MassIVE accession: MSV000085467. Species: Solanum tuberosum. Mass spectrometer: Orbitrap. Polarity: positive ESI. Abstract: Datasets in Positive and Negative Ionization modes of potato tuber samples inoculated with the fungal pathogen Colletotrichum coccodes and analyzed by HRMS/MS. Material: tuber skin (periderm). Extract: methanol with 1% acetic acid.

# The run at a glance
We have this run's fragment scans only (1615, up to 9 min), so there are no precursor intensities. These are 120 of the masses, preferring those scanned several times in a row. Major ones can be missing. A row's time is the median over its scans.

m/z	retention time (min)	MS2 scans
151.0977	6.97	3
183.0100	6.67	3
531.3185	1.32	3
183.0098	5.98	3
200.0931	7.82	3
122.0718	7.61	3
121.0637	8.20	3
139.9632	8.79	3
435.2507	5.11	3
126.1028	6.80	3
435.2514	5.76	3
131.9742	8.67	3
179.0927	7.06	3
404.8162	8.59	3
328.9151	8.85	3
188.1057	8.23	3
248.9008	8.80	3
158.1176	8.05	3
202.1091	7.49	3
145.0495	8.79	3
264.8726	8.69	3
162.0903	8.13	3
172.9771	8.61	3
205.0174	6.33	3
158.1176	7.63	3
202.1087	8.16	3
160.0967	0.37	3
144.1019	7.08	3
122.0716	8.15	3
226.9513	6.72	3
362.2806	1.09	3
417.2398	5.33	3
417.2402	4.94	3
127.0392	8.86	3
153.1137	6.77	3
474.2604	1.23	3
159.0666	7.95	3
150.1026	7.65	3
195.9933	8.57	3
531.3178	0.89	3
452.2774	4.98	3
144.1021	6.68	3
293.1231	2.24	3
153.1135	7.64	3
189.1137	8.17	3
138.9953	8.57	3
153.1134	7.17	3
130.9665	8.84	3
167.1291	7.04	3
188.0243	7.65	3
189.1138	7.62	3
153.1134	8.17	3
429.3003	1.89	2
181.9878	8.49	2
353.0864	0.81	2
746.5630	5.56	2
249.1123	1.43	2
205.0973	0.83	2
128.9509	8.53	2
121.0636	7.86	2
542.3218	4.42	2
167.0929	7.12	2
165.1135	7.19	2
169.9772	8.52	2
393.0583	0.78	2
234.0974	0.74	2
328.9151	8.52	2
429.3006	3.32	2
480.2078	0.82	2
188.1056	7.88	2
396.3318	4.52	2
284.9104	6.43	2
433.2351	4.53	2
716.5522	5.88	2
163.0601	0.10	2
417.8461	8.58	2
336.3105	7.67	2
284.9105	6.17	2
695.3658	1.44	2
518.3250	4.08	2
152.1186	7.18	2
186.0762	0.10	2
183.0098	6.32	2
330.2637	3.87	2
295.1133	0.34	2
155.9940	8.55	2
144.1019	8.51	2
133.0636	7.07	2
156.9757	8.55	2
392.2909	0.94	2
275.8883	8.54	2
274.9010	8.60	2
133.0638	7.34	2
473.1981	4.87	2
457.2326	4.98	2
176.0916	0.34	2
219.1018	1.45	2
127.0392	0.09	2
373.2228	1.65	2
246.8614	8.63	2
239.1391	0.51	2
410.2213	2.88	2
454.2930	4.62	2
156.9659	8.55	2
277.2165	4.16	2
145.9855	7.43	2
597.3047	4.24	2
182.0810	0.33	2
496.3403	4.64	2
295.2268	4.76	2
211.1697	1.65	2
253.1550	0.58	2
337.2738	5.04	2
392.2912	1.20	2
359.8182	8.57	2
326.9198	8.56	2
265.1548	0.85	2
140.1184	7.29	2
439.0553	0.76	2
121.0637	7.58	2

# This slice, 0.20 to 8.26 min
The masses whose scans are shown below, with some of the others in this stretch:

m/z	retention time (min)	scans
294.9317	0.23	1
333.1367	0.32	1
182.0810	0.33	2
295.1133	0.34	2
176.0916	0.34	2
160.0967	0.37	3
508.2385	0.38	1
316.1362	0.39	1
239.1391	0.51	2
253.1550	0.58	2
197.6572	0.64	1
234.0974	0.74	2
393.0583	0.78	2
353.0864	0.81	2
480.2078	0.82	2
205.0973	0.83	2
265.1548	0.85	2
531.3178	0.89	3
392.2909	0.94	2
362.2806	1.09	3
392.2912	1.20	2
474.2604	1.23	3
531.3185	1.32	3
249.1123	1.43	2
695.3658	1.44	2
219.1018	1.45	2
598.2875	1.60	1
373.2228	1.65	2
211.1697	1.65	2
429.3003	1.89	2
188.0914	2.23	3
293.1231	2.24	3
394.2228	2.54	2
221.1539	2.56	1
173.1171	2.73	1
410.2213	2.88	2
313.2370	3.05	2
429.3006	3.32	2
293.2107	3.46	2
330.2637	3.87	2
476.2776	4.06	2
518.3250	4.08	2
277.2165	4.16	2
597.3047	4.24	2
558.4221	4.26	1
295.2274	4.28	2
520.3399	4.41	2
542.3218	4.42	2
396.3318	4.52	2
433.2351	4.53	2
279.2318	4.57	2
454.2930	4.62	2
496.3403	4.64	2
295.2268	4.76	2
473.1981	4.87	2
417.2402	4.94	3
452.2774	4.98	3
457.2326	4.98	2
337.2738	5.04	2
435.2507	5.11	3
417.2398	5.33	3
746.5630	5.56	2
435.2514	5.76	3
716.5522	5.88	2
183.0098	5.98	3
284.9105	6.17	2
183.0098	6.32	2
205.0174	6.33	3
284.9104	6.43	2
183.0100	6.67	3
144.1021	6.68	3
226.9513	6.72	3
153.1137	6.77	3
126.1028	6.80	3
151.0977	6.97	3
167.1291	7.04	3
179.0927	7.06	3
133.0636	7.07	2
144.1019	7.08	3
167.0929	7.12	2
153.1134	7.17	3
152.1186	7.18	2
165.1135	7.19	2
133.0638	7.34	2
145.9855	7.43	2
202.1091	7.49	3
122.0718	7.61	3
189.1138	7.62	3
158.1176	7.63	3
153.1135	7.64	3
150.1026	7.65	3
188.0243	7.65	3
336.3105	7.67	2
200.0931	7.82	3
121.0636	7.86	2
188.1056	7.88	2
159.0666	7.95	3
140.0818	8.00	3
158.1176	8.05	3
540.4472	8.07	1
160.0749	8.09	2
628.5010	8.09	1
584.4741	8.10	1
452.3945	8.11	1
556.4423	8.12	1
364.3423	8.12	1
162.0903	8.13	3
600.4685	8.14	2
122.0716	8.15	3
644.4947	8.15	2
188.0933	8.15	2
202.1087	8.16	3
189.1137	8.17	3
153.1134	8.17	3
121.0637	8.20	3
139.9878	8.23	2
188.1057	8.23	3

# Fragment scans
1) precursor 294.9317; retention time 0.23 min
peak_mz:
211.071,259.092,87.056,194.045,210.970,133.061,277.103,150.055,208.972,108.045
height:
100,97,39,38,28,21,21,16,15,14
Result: Fragments with one fitting formula: 87.056 C3H7N2O+.

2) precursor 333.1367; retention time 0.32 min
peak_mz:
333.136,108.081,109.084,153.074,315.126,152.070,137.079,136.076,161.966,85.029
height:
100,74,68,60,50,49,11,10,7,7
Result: Ion formula probably C14H22NO8+. What was isolated is the M+1 isotope of that ion.

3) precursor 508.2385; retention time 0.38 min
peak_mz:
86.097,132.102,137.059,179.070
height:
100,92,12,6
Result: Ranked ion formulas (unconfirmed): C22H38NO12+, score 0.62. If C22H38NO12+: fragment formulas: 179.070 C10H11O3+, 137.059 C8H9O2+.

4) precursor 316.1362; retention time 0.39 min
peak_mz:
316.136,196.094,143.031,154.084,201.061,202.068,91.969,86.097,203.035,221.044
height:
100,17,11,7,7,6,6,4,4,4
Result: Ion C12H23NNaO7+, likely [M+Na]+ of C12H23NO7; structure open. Likely class: Carboxylic acids and derivatives. A better scan would help confirm this.
Annotated peaks:
  86.097 = C5H12N+
  143.031 = C4H8NaO4+
  154.084 = C6H13NNaO2+
  196.094 = C8H15NNaO3+
  202.068 = C6H13NNaO5+
  316.136 = C12H23NNaO7+ (precursor)
Candidates for C12H23NO7 [M+Na]+, with the chance of each:
  CC(C)CC(NC(C=O)C(O)C(O)C(O)CO)C(=O)O: 0.07
  CCC(C)C(NC(C=O)C(O)C(O)C(O)CO)C(=O)O (in silico): 0.07
  none of these: 0.86

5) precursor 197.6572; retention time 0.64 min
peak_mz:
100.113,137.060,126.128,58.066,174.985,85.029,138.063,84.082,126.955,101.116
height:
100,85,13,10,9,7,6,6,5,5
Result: Unknown.

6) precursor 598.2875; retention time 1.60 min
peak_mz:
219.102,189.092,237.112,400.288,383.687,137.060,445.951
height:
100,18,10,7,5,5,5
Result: Ion formula C29H44NO12+; adduct and structure open. A better scan would help confirm this.
Annotated peaks:
  137.060 = C8H9O2+
  189.092 = C12H13O2+
  219.102 = C13H15O3+
  237.112 = C13H17O4+
Candidates for C29H40O12 [M+NH4]+, with the chance of each:
  COc1cc(C2c3c(cc(CO)c(O)c3CO)CC(CO)C2COC2OC(CO)C(C)C(O)C2O)cc(CO)c1O: 0.07
  COc1cc2c(c(OC)c1O)C(c1cc(OC)c(OC)c(OC)c1)C(COC1OC(C)C(O)C(O)C1O)C(CO)C2: 0.04
  none of these: 0.89

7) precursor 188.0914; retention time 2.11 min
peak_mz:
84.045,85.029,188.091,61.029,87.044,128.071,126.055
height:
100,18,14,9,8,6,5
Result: Ion formula C8H14NO4+; adduct and structure open.
Annotated peaks:
  61.029 = C2H5O2+
  84.045 = C4H6NO+
  85.029 = C4H5O2+
  87.044 = C4H7O2+
  126.055 = C6H8NO2+ (loss of C2H6O2)
  128.071 = C6H10NO2+ (loss of C2H4O2)
  188.091 = C8H14NO4+ (precursor)
Candidates for C8H15NO5 [M+H-H2O]+, with the chance of each:
  2-(Acetylamino)-2,6-Dideoxy-Alpha-Galactopyranose, CC(=O)NC1C(O)OC(C)C(O)C1O: 0.44
  N-(3,4,5-trihydroxy-6-methyloxan-2-yl)acetamide, CC(=O)NC1OC(C)C(O)C(O)C1O: 0.05
  none of these: 0.51

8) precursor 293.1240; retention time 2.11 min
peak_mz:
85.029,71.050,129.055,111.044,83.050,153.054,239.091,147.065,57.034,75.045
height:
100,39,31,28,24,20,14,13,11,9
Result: Ion formula C12H21O8+; adduct and structure open.
Annotated peaks:
  57.034 = C3H5O+
  71.050 = C4H7O+
  75.045 = C3H7O2+
  83.050 = C5H7O+
  85.029 = C4H5O2+
  111.044 = C6H7O2+
  129.055 = C6H9O3+
  147.065 = C6H11O4+
  153.054 = C8H9O3+
  239.091 = C12H15O5+ (loss of 3 H2O)

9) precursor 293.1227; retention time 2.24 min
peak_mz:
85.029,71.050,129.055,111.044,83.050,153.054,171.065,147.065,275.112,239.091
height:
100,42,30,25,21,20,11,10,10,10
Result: Ion formula C12H21O8+; adduct and structure open.
Annotated peaks:
  71.050 = C4H7O+
  83.050 = C5H7O+
  85.029 = C4H5O2+
  111.044 = C6H7O2+
  129.055 = C6H9O3+
  147.065 = C6H11O4+
  153.054 = C8H9O3+
  171.065 = C8H11O4+
  239.091 = C12H15O5+ (loss of 3 H2O)
  275.112 = C12H19O7+ (loss of H2O)

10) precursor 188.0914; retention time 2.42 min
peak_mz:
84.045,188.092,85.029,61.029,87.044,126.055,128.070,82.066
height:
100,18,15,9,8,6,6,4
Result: Ion formula C8H14NO4+; adduct and structure open.
Annotated peaks:
  61.029 = C2H5O2+
  82.066 = C5H8N+
  84.045 = C4H6NO+
  85.029 = C4H5O2+
  87.044 = C4H7O2+
  126.055 = C6H8NO2+ (loss of C2H6O2)
  128.070 = C6H10NO2+ (loss of C2H4O2)
  188.092 = C8H14NO4+ (precursor)
Candidates for C8H15NO5 [M+H-H2O]+, with the chance of each:
  2-(Acetylamino)-2,6-Dideoxy-Alpha-Galactopyranose, CC(=O)NC1C(O)OC(C)C(O)C1O: 0.44
  N-(3,4,5-trihydroxy-6-methyloxan-2-yl)acetamide, CC(=O)NC1OC(C)C(O)C(O)C1O: 0.05
  none of these: 0.51

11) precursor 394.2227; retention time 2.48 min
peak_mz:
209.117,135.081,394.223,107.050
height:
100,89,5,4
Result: Best structure, with high confidence: Bisphenol A bis(2,3-dihydroxypropyl) ether, CC(C)(c1ccc(OCC(O)CO)cc1)c1ccc(OCC(O)CO)cc1 (C21H28O6, [M+NH4]+). Likely class: Benzene and substituted derivatives.
Annotated peaks:
  107.050 = C7H7O+
  135.081 = C9H11O+
  209.117 = C12H17O3+ from *C(C)(C)c1ccc(OCC(O)CO)cc1
  394.223 = C21H32NO6+ (precursor)
Candidates for C21H28O6 [M+NH4]+, with the chance of each:
  Bisphenol A bis(2,3-dihydroxypropyl) ether, CC(C)(c1ccc(OCC(O)CO)cc1)c1ccc(OCC(O)CO)cc1: 0.93
  none of these: 0.07

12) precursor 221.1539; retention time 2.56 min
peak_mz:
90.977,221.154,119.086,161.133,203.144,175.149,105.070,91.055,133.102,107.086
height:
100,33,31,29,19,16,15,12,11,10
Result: Ion formula C14H21O2+; adduct and structure open.
Annotated peaks:
  91.055 = C7H7+
  105.070 = C8H9+
  107.086 = C8H11+
  119.086 = C9H11+
  133.102 = C10H13+ (loss of C4H8O2)
  161.133 = C12H17+ (loss of C2H4O2)
  175.149 = C13H19+ (loss of CH2O2)
  203.144 = C14H19O+ (loss of H2O)
  221.154 = C14H21O2+ (precursor)

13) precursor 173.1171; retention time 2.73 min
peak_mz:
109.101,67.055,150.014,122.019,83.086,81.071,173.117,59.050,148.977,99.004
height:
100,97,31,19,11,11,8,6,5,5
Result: Ion C9H17O3+, likely [M+H]+ of C9H16O3; structure open.
Annotated peaks:
  59.050 = C3H7O+
  67.055 = C5H7+
  81.071 = C6H9+ (loss of C3H8O3)
  83.086 = C6H11+ (loss of C3H6O3)
  109.101 = C8H13+ (loss of CH2O2 + H2O)
  173.117 = C9H17O3+ (precursor)
Candidates for C9H16O3 [M+H]+, with the chance of each:
  FA 9:1+1O, O=CCCCCCCCC(=O)O: 0.11
  none of these: 0.89

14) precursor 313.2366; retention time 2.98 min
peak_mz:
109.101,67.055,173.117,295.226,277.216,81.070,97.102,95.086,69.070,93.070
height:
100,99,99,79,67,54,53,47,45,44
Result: Level 3: related to FA 18:2;O, with +O (+15.9949 Da). Likely C18H32O4, observed as [M+H]+. The formula is firmer than the structure.
Annotated peaks:
  67.055 = C5H7+
  69.070 = C5H9+
  81.070 = C6H9+
  93.070 = C7H9+
  95.086 = C7H11+
  97.102 = C7H13+
  109.101 = C8H13+
  277.216 = C18H29O2+ (loss of 2 H2O)
  295.226 = C18H31O3+ (loss of H2O)

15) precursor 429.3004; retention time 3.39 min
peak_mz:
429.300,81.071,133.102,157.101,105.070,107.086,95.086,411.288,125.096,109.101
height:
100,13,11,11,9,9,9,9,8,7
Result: Ion formula C27H41O4+; adduct and structure open.
Annotated peaks:
  81.071 = C6H9+
  95.086 = C7H11+
  105.070 = C8H9+
  107.086 = C8H11+
  109.101 = C8H13+
  125.096 = C8H13O+
  133.102 = C10H13+
  157.101 = C12H13+
  411.288 = C27H39O3+ (loss of H2O)
  429.300 = C27H41O4+ (precursor)

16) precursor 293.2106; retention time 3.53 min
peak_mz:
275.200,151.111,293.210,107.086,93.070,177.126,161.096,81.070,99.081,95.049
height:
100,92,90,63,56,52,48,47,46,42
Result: Ion formula C18H29O3+; adduct and structure open.
Annotated peaks:
  81.070 = C6H9+
  93.070 = C7H9+
  95.049 = C6H7O+
  99.081 = C6H11O+
  107.086 = C8H11+
  151.111 = C10H15O+
  161.096 = C11H13O+
  275.200 = C18H27O2+ (loss of H2O)
  293.210 = C18H29O3+ (precursor)

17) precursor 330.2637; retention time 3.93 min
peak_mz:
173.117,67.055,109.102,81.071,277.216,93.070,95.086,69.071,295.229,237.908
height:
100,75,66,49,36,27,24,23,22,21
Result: Ion C18H36NO4+, likely [M+NH4]+ of C18H32O4; structure open.
Annotated peaks:
  67.055 = C5H7+
  69.071 = C5H9+
  81.071 = C6H9+
  93.070 = C7H9+
  95.086 = C7H11+
  109.102 = C8H13+
  173.117 = C9H17O3+
  277.216 = C18H29O2+ (loss of 2 H2O + NH3)
  295.229 = C18H31O3+ (loss of H2O + NH3)

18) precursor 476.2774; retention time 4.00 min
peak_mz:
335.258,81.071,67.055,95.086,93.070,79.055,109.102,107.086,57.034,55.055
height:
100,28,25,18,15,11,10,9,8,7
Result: LPE 18:3, C23H42NO7P, [M+H]+; lysophosphatidylethanolamine by its class-specific fragments.
Annotated peaks:
  55.055 = C4H7+
  57.034 = C3H5O+
  67.055 = C5H7+
  79.055 = C6H7+
  81.071 = C6H9+
  93.070 = C7H9+
  95.086 = C7H11+
  107.086 = C8H11+
  109.102 = C8H13+
  335.258 = C21H35O3+

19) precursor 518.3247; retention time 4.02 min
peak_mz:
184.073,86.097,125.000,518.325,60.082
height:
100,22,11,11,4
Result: Level 3: LPC 18:3 | C26H48NO7P | [M+H]+.
Annotated peaks:
  60.082 = C3H10N+
  86.097 = C5H12N+
  125.000 = C2H6O4P+
  184.073 = C5H15NO4P+
  518.325 = C26H49NO7P+ (precursor)

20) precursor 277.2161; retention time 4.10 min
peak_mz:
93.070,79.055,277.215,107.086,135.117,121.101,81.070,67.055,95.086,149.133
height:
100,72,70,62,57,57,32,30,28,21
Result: Ion formula C18H29O2+; adduct and structure open. Likely class: Fatty Acyls.
Annotated peaks:
  67.055 = C5H7+
  79.055 = C6H7+
  81.070 = C6H9+
  93.070 = C7H9+
  95.086 = C7H11+
  107.086 = C8H11+
  121.101 = C9H13+
  135.117 = C10H15+
  149.133 = C11H17+
  277.215 = C18H29O2+ (precursor)

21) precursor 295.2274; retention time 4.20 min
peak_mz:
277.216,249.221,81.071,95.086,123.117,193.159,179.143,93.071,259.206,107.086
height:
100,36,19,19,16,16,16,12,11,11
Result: Ion C18H31O3+, likely [M+H]+ of C18H30O3; structure open.
Annotated peaks:
  81.071 = C6H9+
  93.071 = C7H9+
  95.086 = C7H11+
  107.086 = C8H11+
  123.117 = C9H15+
  179.143 = C12H19O+
  193.159 = C13H21O+
  249.221 = C17H29O+ (loss of CH2O2)
  259.206 = C18H27O+ (loss of 2 H2O)
  277.216 = C18H29O2+ (loss of H2O)

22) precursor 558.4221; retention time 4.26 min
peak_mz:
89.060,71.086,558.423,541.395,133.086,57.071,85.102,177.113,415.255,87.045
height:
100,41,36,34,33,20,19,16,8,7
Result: [M+NH4]+ of C27H56O10; best candidate, uncertain: CCCCCCCCCOCCOCCOCCOCCOCCOCCOCCOCCOCCO. Likely class: Organooxygen compounds.
Annotated peaks:
  57.071 = C4H9+
  71.086 = C5H11+
  85.102 = C6H13+
  87.045 = C4H7O2+
  89.060 = C4H9O2+
  133.086 = C6H13O3+
  177.113 = C8H17O4+
  415.255 = C18H39O10+
  541.395 = C27H57O10+ (loss of NH3)
  558.423 = C27H60NO10+ (precursor)
Candidates for C27H56O10 [M+NH4]+, with the chance of each:
  CCCCCCCCCOCCOCCOCCOCCOCCOCCOCCOCCOCCO: 0.52
  none of these: 0.48

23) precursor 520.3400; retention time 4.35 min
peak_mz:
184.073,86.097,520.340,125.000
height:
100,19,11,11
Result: [M+H]+ of LPC 18:2, C26H50NO7P; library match, given at the level the spectrum supports. The chain is known only by its carbons and double bonds.
Annotated peaks:
  86.097 = C5H12N+
  125.000 = C2H6O4P+
  184.073 = C5H15NO4P+
  520.340 = C26H51NO7P+ (precursor)

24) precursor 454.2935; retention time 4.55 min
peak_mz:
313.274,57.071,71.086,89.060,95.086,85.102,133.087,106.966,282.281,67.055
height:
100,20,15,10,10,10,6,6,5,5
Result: lysophosphatidylethanolamine; LPE 16:0; C21H44NO7P; [M+H]+.
Annotated peaks:
  57.071 = C4H9+
  67.055 = C5H7+
  71.086 = C5H11+
  85.102 = C6H13+
  89.060 = C4H9O2+
  95.086 = C7H11+
  133.087 = C6H13O3+
  282.281 = C18H36NO+
  313.274 = C19H37O3+

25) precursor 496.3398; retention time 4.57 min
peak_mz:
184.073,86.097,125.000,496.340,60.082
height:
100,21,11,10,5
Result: Lipid: LPC 16:0 (C24H50NO7P, [M+H]+).
Annotated peaks:
  60.082 = C3H10N+
  86.097 = C5H12N+
  125.000 = C2H6O4P+
  184.073 = C5H15NO4P+
  496.340 = C24H51NO7P+ (precursor)

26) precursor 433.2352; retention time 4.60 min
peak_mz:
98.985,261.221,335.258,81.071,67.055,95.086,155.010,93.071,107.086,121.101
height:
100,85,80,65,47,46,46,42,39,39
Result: Ion C21H38O7P+, likely [M+H]+ of C21H37O7P; structure open.
Annotated peaks:
  67.055 = C5H7+
  81.071 = C6H9+
  93.071 = C7H9+
  95.086 = C7H11+
  98.985 = H4O4P+
  107.086 = C8H11+
  121.101 = C9H13+
  155.010 = C3H8O5P+
  261.221 = C18H29O+
  335.258 = C21H35O3+ (loss of H3PO4)

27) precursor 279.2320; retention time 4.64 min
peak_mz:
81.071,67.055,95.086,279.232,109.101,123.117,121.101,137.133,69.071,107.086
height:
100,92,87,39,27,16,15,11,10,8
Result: Ion formula C18H31O2+; adduct and structure open.
Annotated peaks:
  67.055 = C5H7+
  69.071 = C5H9+
  81.071 = C6H9+
  95.086 = C7H11+
  107.086 = C8H11+
  109.101 = C8H13+
  121.101 = C9H13+
  123.117 = C9H15+
  137.133 = C10H17+
  279.232 = C18H31O2+ (precursor)

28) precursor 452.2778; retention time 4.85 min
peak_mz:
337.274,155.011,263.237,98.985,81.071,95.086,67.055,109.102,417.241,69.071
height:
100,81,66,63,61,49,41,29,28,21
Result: Ion formula C21H43NO7P+; adduct and structure open. Likely class: Glycerophospholipids.
Annotated peaks:
  67.055 = C5H7+
  69.071 = C5H9+
  81.071 = C6H9+
  95.086 = C7H11+
  98.985 = H4O4P+
  109.102 = C8H13+
  155.011 = C3H8O5P+
  263.237 = C18H31O+
  417.241 = C21H38O6P+ (loss of H2O + NH3)

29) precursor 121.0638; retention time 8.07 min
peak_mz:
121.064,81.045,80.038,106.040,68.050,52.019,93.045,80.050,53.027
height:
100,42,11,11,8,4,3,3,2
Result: Fragments with one fitting formula: 81.045 C4H5N2+, 80.050 C5H6N+, 68.050 C4H6N+, 52.019 C3H2N+.

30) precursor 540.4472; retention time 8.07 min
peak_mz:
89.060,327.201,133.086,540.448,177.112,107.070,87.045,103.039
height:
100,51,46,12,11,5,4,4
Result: Tentatively CCCCCCCCCCCCCCOCCOCCOCCOCCOCCOCCOCCO or a related isomer (C28H58O8, [M+NH4]+). Likely class: Organooxygen compounds.
Annotated peaks:
  87.045 = C4H7O2+
  103.039 = C4H7O3+
  107.070 = C4H11O3+
  327.201 = C14H31O8+
  540.448 = C28H62NO8+ (precursor)

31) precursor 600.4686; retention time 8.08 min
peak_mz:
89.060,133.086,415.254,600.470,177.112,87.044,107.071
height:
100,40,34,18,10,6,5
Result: Likely Polidocanol, CCCCCCCCCCCCOCCOCCOCCOCCOCCOCCOCCOCCOCCO or a close isomer (C30H62O10, [M+NH4]+).
Annotated peaks:
  87.044 = C4H7O2+
  89.060 = C4H9O2+
  107.071 = C4H11O3+
  133.086 = C6H13O3+
  177.112 = C8H17O4+
  415.254 = C18H39O10+
  600.470 = C30H66NO10+ (precursor)

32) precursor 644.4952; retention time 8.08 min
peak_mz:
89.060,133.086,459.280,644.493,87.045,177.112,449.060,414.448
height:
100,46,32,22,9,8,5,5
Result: Ion C32H70NO11+, likely [M+NH4]+ of C32H66O11; structure open. Likely class: Organooxygen compounds.
Annotated peaks:
  87.045 = C4H7O2+
  89.060 = C4H9O2+
  133.086 = C6H13O3+
  177.112 = C8H17O4+
  459.280 = C20H43O11+
  644.493 = C32H70NO11+ (precursor)
Candidates for C32H66O11 [M+NH4]+, with the chance of each:
  CCCCCCCCCCCCOCCOCCOCCOCCOCCOCCOCCOCCOCCOCCO: 0.37
  CC(C)CC(C)CC(CC(C)C)OCCOCCOCCOCCOCCOCCOCCOCCOCCOCCO: 0.06
  CCCCCCCCCCC(C)OCCOCCOCCOCCOCCOCCOCCOCCOCCOCCO (in silico): 0.04
  none of these: 0.53

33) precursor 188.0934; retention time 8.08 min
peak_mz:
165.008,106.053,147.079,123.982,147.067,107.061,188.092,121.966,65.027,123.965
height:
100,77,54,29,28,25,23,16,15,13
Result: Ion formula probably C9H10N5+. The call may need more than this one scan.
Annotated peaks:
  65.027 = C4H3N+•
  106.053 = C6H6N2+•
  107.061 = C6H7N2+ (loss of C3H3N3)
  147.067 = C7H7N4+ (loss of C2H3N)
  147.079 = C8H9N3+•
  188.092 = C9H10N5+ (precursor)

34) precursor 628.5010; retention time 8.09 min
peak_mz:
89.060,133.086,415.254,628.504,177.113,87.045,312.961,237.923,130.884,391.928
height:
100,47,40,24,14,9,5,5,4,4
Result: Tentatively CCCCCCCCCCCCCCOCCOCCOCCOCCOCCOCCOCCOCCOCCO or a related isomer (C32H66O10, [M+NH4]+). Likely class: Organooxygen compounds.
Annotated peaks:
  87.045 = C4H7O2+
  89.060 = C4H9O2+
  133.086 = C6H13O3+
  177.113 = C8H17O4+
  415.254 = C18H39O10+
  628.504 = C32H70NO10+ (precursor)

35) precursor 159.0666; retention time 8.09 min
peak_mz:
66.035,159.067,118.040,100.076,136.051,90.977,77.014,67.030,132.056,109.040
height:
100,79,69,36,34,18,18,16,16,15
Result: Ion formula probably C8H7N4+.
Annotated peaks:
  66.035 = C4H4N+ (loss of C4H3N3)
  67.030 = C3H3N2+ (loss of C5H4N2)
  77.014 = C4HN2+ (loss of C4H6N2)
  118.040 = C6H4N3+ (loss of C2H3N)
  132.056 = C7H6N3+ (loss of HCN)
  159.067 = C8H7N4+ (precursor)

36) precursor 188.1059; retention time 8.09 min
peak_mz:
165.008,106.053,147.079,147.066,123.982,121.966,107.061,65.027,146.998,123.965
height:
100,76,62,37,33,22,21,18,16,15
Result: Not annotated.

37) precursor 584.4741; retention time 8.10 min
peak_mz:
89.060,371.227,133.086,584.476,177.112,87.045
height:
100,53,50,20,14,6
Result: Tentatively CCCCCCCCCCCCCCOCCOCCOCCOCCOCCOCCOCCOCCO or a related isomer (C30H62O9, [M+NH4]+). Likely class: Organooxygen compounds.
Annotated peaks:
  87.045 = C4H7O2+
  89.060 = C4H9O2+
  133.086 = C6H13O3+
  177.112 = C8H17O4+
  371.227 = C16H35O9+
  584.476 = C30H66NO9+ (precursor)

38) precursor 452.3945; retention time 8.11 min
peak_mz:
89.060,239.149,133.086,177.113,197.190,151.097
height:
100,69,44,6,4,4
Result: Likely CCCCCCCCCCCCCCOCCOCCOCCOCCOCCO or a close isomer (C24H50O6, [M+NH4]+).
Annotated peaks:
  151.097 = C6H15O4+
  197.190 = C13H25O+
  239.149 = C10H23O6+

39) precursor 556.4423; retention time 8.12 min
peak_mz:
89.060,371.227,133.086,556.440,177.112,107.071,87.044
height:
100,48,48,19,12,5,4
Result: Likely Octaethylene glycol monododecyl ether, CCCCCCCCCCCCOCCOCCOCCOCCOCCOCCOCCOCCO or a close isomer (C28H58O9, [M+NH4]+). Likely class: Organooxygen compounds.
Annotated peaks:
  87.044 = C4H7O2+
  89.060 = C4H9O2+
  107.071 = C4H11O3+
  133.086 = C6H13O3+
  177.112 = C8H17O4+
  371.227 = C16H35O9+
  556.440 = C28H62NO9+ (precursor)

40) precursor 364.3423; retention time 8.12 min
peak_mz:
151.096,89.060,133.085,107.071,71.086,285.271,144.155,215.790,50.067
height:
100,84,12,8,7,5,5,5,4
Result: Tentatively 2-[2-(2-tetradecoxyethoxy)ethoxy]ethanol, CCCCCCCCCCCCCCOCCOCCOCCO or a related isomer (C20H42O4, [M+NH4]+). Likely class: Organooxygen compounds.
Annotated peaks:
  71.086 = C5H11+
  107.071 = C4H11O3+
  151.096 = C6H15O4+

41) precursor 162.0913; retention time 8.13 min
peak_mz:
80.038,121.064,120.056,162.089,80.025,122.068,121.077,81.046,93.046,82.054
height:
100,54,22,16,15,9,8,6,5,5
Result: Ion formula probably C10H12NO+. The call may need more than this one scan.

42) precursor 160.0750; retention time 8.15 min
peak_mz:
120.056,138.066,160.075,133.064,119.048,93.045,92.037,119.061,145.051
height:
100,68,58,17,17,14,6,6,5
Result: Precursor loses HCN to 133.064. Fragments with one fitting formula: 119.061 C7H7N2+.

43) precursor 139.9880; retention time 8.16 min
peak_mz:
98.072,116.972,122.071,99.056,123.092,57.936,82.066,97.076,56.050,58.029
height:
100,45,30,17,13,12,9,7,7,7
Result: Unknown.

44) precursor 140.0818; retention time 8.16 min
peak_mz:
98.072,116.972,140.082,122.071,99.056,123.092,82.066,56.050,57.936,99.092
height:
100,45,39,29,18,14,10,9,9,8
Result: Ion C6H10N3O+, likely [M+H]+ of C6H9N3O; structure open.
Annotated peaks:
  56.050 = C3H6N+ (loss of C3H4N2O)
  82.066 = C5H8N+ (loss of CH2N2O)
  98.072 = C4H8N3+ (loss of C2H2O)
  99.056 = C4H7N2O+ (loss of C2H3N)
  122.071 = C6H8N3+ (loss of H2O)
  140.082 = C6H10N3O+ (precursor)

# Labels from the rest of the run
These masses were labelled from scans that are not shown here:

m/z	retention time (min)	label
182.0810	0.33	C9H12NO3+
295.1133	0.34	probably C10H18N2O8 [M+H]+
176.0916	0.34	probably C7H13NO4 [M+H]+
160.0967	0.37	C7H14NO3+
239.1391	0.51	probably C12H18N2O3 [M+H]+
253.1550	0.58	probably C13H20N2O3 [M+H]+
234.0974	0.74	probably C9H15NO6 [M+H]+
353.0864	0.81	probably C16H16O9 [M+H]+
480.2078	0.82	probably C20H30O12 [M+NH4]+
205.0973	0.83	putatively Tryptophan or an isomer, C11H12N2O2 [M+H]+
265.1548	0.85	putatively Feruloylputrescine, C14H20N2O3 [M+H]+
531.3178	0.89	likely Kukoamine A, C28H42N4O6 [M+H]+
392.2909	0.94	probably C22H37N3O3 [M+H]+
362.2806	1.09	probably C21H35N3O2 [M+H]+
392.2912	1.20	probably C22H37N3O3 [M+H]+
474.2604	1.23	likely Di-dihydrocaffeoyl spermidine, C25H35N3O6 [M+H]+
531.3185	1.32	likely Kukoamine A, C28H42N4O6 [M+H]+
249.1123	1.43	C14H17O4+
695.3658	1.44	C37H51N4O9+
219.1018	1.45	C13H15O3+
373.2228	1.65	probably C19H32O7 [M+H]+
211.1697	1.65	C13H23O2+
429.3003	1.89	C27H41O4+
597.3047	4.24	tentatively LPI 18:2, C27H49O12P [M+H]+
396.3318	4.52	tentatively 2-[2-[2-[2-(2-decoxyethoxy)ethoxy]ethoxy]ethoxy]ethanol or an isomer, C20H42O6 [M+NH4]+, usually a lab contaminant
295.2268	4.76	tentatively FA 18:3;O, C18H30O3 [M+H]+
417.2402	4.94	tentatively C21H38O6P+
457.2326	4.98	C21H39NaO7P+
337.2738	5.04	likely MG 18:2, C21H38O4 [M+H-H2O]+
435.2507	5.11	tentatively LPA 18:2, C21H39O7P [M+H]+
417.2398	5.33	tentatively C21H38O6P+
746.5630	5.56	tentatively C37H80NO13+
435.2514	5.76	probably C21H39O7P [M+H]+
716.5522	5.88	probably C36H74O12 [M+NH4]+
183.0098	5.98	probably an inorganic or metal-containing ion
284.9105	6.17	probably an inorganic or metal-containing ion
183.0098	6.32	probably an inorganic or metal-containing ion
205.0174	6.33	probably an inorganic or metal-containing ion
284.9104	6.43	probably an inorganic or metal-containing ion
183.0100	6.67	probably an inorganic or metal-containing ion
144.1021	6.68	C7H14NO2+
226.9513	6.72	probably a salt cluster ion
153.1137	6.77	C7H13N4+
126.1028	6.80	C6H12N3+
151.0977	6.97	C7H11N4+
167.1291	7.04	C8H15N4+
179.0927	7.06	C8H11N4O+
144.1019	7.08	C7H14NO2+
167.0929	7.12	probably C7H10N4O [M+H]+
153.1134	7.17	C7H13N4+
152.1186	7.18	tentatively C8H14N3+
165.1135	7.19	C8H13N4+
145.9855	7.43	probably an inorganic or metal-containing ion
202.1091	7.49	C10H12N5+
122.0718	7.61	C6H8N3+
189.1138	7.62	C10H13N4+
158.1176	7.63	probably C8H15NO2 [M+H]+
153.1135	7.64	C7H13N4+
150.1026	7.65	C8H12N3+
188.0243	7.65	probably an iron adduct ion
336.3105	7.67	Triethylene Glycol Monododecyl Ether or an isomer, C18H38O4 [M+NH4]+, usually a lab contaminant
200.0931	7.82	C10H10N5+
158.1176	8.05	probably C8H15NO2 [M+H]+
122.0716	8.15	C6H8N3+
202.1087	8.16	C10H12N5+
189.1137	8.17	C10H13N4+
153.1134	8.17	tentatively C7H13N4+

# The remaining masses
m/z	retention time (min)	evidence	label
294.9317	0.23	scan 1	no label
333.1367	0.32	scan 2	perhaps an isotope peak of C14H22NO8+
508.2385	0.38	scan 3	no label
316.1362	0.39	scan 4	probably C12H23NO7 [M+Na]+
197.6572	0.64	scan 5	no label
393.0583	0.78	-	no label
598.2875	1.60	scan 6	probably C29H44NO12+
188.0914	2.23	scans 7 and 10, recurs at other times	C8H14NO4+ (perhaps background, or a peak's tail)
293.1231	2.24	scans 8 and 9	C12H21O8+
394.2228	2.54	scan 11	Bisphenol A bis(2,3-dihydroxypropyl) ether, C21H28O6 [M+NH4]+, usually a lab contaminant
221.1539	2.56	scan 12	C14H21O2+
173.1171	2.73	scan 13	probably C9H16O3 [M+H]+
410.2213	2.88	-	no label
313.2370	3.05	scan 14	probably C18H32O4 [M+H]+
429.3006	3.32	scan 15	C27H41O4+
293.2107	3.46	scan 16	C18H29O3+
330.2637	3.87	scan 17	probably C18H32O4 [M+NH4]+
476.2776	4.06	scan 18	LPE 18:3, C23H42NO7P [M+H]+
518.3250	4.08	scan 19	LPC 18:3, C26H48NO7P [M+H]+
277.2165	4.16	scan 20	C18H29O2+
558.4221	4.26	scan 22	tentatively CCCCCCCCCOCCOCCOCCOCCOCCOCCOCCOCCOCCO, C27H56O10 [M+NH4]+, usually a lab contaminant
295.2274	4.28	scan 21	probably C18H30O3 [M+H]+
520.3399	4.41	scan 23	putatively LPC 18:2, C26H50NO7P [M+H]+
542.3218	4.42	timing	probably [M+Na]+ of the molecule that gives 520.3399 (putatively LPC 18:2)
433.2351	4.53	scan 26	probably C21H37O7P [M+H]+
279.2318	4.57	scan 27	C18H31O2+
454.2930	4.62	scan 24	LPE 16:0, C21H44NO7P [M+H]+
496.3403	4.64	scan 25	LPC 16:0, C24H50NO7P [M+H]+
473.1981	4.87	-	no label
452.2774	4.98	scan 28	C21H43NO7P+
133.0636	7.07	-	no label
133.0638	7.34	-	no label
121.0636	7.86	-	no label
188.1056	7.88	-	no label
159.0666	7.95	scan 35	tentatively C8H7N4+
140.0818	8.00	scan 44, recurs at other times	probably C6H9N3O [M+H]+ (perhaps background, or a peak's tail)
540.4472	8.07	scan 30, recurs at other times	tentatively CCCCCCCCCCCCCCOCCOCCOCCOCCOCCOCCOCCO or an isomer, C28H58O8 [M+NH4]+, usually a lab contaminant (perhaps background, or a peak's tail)
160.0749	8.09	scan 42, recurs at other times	no label (perhaps background, or a peak's tail)
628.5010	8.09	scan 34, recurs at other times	tentatively CCCCCCCCCCCCCCOCCOCCOCCOCCOCCOCCOCCOCCOCCO or an isomer, C32H66O10 [M+NH4]+, usually a lab contaminant (perhaps background, or a peak's tail)
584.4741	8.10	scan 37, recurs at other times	tentatively CCCCCCCCCCCCCCOCCOCCOCCOCCOCCOCCOCCOCCO or an isomer, C30H62O9 [M+NH4]+, usually a lab contaminant (perhaps background, or a peak's tail)
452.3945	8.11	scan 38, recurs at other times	likely CCCCCCCCCCCCCCOCCOCCOCCOCCOCCO or an isomer, C24H50O6 [M+NH4]+, usually a lab contaminant (perhaps background, or a peak's tail)
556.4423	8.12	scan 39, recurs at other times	likely Octaethylene glycol monododecyl ether or an isomer, C28H58O9 [M+NH4]+, usually a lab contaminant (perhaps background, or a peak's tail)
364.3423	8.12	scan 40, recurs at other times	tentatively 2-[2-(2-tetradecoxyethoxy)ethoxy]ethanol or an isomer, C20H42O4 [M+NH4]+, usually a lab contaminant (perhaps background, or a peak's tail)
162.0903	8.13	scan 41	tentatively C10H12NO+
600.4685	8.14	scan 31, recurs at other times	likely Polidocanol or an isomer, C30H62O10 [M+NH4]+, usually a lab contaminant (perhaps background, or a peak's tail)
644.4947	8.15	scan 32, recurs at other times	probably C32H66O11 [M+NH4]+ (perhaps background, or a peak's tail)
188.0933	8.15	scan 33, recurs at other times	tentatively C9H10N5+ (perhaps background, or a peak's tail)
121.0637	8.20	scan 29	no label
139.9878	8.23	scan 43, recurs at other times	no label (perhaps background, or a peak's tail)
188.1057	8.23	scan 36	no label

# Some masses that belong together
- At 4.41 min, 2 masses probably come from one molecule, putatively LPC 18:2 (C26H50NO7P): 520.3399 [M+H]+ and 542.3218 [M+Na]+.